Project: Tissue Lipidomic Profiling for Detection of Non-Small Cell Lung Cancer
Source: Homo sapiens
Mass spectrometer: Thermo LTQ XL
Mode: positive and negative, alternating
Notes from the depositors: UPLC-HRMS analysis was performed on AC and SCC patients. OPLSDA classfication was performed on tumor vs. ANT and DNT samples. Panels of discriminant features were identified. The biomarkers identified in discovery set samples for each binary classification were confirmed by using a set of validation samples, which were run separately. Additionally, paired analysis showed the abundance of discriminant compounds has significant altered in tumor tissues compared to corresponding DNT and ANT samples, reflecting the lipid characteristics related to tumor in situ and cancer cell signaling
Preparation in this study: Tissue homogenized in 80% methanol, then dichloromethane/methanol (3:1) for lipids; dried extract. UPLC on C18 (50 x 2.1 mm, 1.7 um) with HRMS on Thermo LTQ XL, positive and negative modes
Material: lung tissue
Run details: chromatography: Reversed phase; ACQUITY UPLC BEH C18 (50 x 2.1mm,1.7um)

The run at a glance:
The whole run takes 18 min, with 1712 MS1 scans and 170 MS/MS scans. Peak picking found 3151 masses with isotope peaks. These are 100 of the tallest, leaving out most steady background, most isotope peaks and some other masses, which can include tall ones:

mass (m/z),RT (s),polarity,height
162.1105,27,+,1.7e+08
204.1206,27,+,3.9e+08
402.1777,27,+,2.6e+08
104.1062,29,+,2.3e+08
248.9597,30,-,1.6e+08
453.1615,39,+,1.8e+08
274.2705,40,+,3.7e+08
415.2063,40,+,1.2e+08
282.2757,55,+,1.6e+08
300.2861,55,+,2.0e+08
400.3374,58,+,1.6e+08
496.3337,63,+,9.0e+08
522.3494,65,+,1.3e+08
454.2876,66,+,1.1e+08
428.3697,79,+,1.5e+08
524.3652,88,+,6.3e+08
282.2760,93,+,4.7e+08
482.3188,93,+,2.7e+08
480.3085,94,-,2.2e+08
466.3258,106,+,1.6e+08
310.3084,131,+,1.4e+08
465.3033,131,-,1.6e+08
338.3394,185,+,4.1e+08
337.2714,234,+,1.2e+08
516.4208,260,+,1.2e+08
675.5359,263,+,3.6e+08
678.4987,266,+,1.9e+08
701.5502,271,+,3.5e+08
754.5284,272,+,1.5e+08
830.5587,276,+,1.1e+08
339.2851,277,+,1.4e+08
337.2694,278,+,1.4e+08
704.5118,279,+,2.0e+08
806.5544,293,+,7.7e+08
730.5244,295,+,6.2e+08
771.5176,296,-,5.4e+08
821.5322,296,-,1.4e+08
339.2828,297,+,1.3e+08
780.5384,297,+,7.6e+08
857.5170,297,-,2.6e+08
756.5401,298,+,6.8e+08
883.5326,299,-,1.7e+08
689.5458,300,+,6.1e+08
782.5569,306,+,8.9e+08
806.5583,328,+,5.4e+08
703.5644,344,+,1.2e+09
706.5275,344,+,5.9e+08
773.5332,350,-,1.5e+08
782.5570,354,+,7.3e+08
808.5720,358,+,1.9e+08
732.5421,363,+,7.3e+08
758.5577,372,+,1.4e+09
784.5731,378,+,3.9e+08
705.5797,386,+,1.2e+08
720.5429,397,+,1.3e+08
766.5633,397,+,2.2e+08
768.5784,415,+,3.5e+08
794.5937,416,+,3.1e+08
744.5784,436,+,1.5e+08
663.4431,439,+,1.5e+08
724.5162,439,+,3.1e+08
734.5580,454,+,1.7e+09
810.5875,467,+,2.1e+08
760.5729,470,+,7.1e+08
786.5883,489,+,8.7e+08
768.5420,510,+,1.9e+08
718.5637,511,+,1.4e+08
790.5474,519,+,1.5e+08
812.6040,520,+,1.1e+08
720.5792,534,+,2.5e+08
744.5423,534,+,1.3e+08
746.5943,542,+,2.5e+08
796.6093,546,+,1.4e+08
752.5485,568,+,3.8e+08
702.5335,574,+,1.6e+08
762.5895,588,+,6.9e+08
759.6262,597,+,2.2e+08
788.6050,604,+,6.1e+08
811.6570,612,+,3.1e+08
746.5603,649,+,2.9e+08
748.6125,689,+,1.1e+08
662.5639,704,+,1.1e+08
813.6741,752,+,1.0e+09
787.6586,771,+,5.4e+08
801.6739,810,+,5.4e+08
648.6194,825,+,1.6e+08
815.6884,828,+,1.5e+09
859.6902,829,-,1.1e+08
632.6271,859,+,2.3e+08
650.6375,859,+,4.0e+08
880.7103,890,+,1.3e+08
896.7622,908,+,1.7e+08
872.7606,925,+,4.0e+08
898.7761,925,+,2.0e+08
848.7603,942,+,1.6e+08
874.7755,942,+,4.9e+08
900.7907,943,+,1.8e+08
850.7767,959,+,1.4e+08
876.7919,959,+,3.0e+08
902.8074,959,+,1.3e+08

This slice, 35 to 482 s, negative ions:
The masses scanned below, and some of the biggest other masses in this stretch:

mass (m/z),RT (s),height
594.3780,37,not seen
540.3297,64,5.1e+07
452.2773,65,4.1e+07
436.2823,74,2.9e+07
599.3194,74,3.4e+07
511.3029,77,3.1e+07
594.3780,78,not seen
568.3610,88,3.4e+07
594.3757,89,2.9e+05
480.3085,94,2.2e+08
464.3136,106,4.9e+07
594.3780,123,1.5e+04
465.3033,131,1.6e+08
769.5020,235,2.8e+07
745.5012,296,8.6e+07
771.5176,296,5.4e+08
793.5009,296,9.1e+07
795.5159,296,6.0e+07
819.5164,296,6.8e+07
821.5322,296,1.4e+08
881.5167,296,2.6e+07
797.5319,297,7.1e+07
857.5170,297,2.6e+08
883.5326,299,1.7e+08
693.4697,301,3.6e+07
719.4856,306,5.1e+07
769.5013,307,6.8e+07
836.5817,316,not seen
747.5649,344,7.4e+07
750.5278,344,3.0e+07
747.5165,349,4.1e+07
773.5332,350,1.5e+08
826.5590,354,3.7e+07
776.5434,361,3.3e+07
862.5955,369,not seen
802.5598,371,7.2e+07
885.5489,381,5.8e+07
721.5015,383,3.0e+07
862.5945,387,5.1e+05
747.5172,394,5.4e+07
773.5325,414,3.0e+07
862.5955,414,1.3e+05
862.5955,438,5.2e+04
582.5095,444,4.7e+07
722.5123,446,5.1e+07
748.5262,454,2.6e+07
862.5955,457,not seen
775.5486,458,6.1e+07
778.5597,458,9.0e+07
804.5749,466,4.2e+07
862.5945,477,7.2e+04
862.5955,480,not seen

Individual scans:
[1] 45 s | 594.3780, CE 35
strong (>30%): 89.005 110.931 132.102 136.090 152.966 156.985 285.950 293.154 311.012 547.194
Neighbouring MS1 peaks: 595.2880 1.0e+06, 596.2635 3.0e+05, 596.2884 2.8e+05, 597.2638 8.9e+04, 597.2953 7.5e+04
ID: Best ion formula, uncertain: C29H57NO9P-.

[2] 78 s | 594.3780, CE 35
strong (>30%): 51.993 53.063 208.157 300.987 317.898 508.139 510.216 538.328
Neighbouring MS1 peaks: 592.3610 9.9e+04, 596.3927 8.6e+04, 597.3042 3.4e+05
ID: Best ion formula, uncertain: C29H57NO9P-. This scan alone may not settle the call. Some main peaks are unassigned, so the spectrum may be mixed.

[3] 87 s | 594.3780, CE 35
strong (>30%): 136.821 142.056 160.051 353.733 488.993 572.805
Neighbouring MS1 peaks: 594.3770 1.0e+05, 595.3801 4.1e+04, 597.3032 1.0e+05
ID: Best ion formula, uncertain: C29H57NO9P-. This scan alone may not settle the call. Some main peaks are unassigned, so the spectrum may be mixed.

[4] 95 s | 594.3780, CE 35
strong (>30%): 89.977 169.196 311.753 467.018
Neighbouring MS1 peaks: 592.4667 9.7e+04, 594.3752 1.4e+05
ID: Best ion formula, uncertain: C29H57NO9P-. This scan alone may not settle the call. Some main peaks are unassigned, so the spectrum may be mixed.

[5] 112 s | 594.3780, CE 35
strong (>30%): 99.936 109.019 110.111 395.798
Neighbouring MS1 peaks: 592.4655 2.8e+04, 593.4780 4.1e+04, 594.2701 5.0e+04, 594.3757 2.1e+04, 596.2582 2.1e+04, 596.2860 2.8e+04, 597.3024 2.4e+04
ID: Best ion formula, uncertain: C29H57NO9P-. This scan alone may not settle the call. Some main peaks are unassigned, so the spectrum may be mixed. The spectrum may be mixed.

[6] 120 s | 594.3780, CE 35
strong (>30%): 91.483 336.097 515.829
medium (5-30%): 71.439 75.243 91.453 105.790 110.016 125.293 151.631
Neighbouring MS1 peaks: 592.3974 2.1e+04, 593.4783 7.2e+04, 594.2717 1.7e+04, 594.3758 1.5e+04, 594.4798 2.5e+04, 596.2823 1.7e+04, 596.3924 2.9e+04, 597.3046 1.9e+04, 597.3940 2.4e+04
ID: Best ion formula, uncertain: C29H57NO9P-. This scan alone may not settle the call. Some main peaks are unassigned, so the spectrum may be mixed. The spectrum may be mixed.

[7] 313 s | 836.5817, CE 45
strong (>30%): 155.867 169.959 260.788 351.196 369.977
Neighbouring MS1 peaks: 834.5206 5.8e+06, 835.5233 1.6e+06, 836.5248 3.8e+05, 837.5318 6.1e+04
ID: Best ion formula, uncertain: C47H83NO9P-.

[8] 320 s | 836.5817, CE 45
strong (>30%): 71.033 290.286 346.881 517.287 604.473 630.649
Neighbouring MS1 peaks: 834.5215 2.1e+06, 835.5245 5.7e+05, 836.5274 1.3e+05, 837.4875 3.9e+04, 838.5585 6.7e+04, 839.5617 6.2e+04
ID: A weak lead: PC O-38:6, C46H82NO7P, [M+HCOO]-. Some main peaks are unassigned, so the spectrum may be mixed.

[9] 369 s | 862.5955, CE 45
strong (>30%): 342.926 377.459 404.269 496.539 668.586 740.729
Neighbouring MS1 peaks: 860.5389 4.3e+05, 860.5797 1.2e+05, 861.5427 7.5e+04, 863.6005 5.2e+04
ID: Best ion formula, uncertain: C49H85NO9P-. Some main peaks are unassigned, so the spectrum may be mixed.

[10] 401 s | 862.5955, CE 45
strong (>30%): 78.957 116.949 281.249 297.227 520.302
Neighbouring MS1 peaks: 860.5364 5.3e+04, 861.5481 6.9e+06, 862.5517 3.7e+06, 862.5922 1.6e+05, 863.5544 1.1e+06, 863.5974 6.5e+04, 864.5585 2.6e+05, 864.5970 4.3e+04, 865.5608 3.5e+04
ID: Best ion formula, uncertain: C49H85NO9P-. Some main peaks are unassigned, so the spectrum may be mixed. The spectrum may be mixed.

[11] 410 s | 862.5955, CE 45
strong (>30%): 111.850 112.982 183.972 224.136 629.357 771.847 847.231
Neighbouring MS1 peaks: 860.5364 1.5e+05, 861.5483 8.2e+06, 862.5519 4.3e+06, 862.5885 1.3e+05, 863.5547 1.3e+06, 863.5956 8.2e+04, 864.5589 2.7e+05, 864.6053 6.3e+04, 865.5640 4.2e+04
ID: Best ion formula, uncertain: C49H85NO9P-. Another ion of the same compound would help confirm this. Some main peaks are unassigned, so the spectrum may be mixed. The spectrum may be mixed.

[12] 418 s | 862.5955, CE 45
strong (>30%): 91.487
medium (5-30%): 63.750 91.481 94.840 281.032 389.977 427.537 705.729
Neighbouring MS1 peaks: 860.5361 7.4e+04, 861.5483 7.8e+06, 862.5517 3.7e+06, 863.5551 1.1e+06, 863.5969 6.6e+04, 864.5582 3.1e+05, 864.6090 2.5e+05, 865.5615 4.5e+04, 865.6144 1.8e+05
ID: Best ion formula, uncertain: C49H85NO9P-. Some main peaks are unassigned, so the spectrum may be mixed.

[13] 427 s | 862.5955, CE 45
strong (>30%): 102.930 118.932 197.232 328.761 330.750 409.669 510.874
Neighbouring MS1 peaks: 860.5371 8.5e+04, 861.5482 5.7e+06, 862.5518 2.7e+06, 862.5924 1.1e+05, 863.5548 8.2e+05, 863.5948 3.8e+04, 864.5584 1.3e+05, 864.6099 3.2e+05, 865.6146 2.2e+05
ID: Best ion formula, uncertain: C49H85NO9P-. Another ion of the same compound would help confirm this. Some main peaks are unassigned, so the spectrum may be mixed. The spectrum may be mixed.

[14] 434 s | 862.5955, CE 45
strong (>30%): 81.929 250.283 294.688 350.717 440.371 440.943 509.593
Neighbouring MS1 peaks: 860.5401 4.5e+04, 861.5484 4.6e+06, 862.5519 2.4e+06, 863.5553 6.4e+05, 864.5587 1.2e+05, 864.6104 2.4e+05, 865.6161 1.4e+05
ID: Best ion formula, uncertain: C49H85NO9P-. Some main peaks are unassigned, so the spectrum may be mixed.

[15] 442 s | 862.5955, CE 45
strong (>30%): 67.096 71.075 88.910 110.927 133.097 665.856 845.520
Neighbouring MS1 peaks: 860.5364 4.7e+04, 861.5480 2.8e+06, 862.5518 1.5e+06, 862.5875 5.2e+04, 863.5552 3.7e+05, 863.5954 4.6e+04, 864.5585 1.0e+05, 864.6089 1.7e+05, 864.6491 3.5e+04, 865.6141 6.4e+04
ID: Best ion formula, uncertain: C49H85NO9P-. This scan alone may not settle the call. Some main peaks are unassigned, so the spectrum may be mixed. The spectrum may be mixed.

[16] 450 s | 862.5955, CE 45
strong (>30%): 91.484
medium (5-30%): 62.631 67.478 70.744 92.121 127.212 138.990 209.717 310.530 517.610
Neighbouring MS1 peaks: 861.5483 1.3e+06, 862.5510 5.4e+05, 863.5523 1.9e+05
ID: Best ion formula, uncertain: C49H85NO9P-. Some main peaks are unassigned, so the spectrum may be mixed.

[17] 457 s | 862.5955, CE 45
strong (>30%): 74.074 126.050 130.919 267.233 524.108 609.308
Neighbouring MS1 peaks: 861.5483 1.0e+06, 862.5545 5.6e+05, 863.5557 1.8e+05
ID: Best ion formula, uncertain: C49H85NO9P-. Some main peaks are unassigned, so the spectrum may be mixed.

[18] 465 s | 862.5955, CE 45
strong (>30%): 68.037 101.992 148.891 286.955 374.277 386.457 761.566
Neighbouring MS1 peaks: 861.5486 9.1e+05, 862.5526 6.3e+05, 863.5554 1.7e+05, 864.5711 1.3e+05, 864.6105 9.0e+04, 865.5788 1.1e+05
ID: Best ion formula, uncertain: C49H85NO9P-. Some main peaks are unassigned, so the spectrum may be mixed.

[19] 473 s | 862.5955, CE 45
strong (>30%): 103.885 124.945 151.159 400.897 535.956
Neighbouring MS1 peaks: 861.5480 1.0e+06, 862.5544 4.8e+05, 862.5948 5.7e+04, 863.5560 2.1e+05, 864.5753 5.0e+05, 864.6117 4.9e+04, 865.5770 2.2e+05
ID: Best ion formula, uncertain: C49H85NO9P-. Some main peaks are unassigned, so the spectrum may be mixed. The spectrum may be mixed.

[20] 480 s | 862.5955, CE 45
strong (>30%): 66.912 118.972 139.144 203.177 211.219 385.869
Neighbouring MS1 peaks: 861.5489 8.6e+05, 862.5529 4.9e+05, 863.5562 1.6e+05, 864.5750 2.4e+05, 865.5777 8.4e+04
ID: Best ion formula, uncertain: C49H85NO9P-. Some main peaks are unassigned, so the spectrum may be mixed.

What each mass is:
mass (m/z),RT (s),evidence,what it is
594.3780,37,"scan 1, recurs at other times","tentatively C29H57NO9P- (not in the survey scan, so doubtful) (perhaps background, or a peak's tail)"
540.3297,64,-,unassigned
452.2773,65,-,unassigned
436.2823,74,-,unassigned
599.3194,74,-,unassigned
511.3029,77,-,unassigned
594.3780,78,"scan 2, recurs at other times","tentatively C29H57NO9P- (the spectrum may be mixed) (not in the survey scan, so doubtful) (perhaps background, or a peak's tail)"
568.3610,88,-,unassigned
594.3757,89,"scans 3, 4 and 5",tentatively C29H57NO9P- (the spectrum may be mixed)
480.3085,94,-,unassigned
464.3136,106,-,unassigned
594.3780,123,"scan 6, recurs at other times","tentatively C29H57NO9P- (the spectrum may be mixed) (perhaps background, or a peak's tail)"
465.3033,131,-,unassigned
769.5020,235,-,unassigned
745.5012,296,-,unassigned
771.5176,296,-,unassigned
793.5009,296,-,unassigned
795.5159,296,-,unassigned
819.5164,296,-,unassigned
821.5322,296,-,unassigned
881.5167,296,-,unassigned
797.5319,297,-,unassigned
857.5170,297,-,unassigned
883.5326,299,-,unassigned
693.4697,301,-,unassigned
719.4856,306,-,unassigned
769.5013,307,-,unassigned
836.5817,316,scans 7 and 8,"tentatively PC O-38:6, C46H82NO7P [M+HCOO]- (the spectrum may be mixed) (not in the survey scan, so doubtful)"
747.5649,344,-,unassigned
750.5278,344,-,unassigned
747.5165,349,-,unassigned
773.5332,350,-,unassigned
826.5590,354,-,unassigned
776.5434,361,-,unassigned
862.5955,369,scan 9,"tentatively C49H85NO9P- (the spectrum may be mixed) (not in the survey scan, so doubtful)"
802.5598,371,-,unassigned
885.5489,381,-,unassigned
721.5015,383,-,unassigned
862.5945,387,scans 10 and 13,tentatively C49H85NO9P- (the spectrum may be mixed)
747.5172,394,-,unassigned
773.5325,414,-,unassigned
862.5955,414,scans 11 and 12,tentatively C49H85NO9P- (the spectrum may be mixed)
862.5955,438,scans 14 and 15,tentatively C49H85NO9P- (the spectrum may be mixed)
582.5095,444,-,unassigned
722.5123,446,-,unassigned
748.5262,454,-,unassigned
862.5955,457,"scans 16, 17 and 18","tentatively C49H85NO9P- (the spectrum may be mixed) (not in the survey scan, so doubtful)"
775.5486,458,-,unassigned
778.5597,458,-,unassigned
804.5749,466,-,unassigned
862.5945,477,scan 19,tentatively C49H85NO9P- (the spectrum may be mixed)
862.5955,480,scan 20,"tentatively C49H85NO9P- (the spectrum may be mixed) (not in the survey scan, so doubtful)"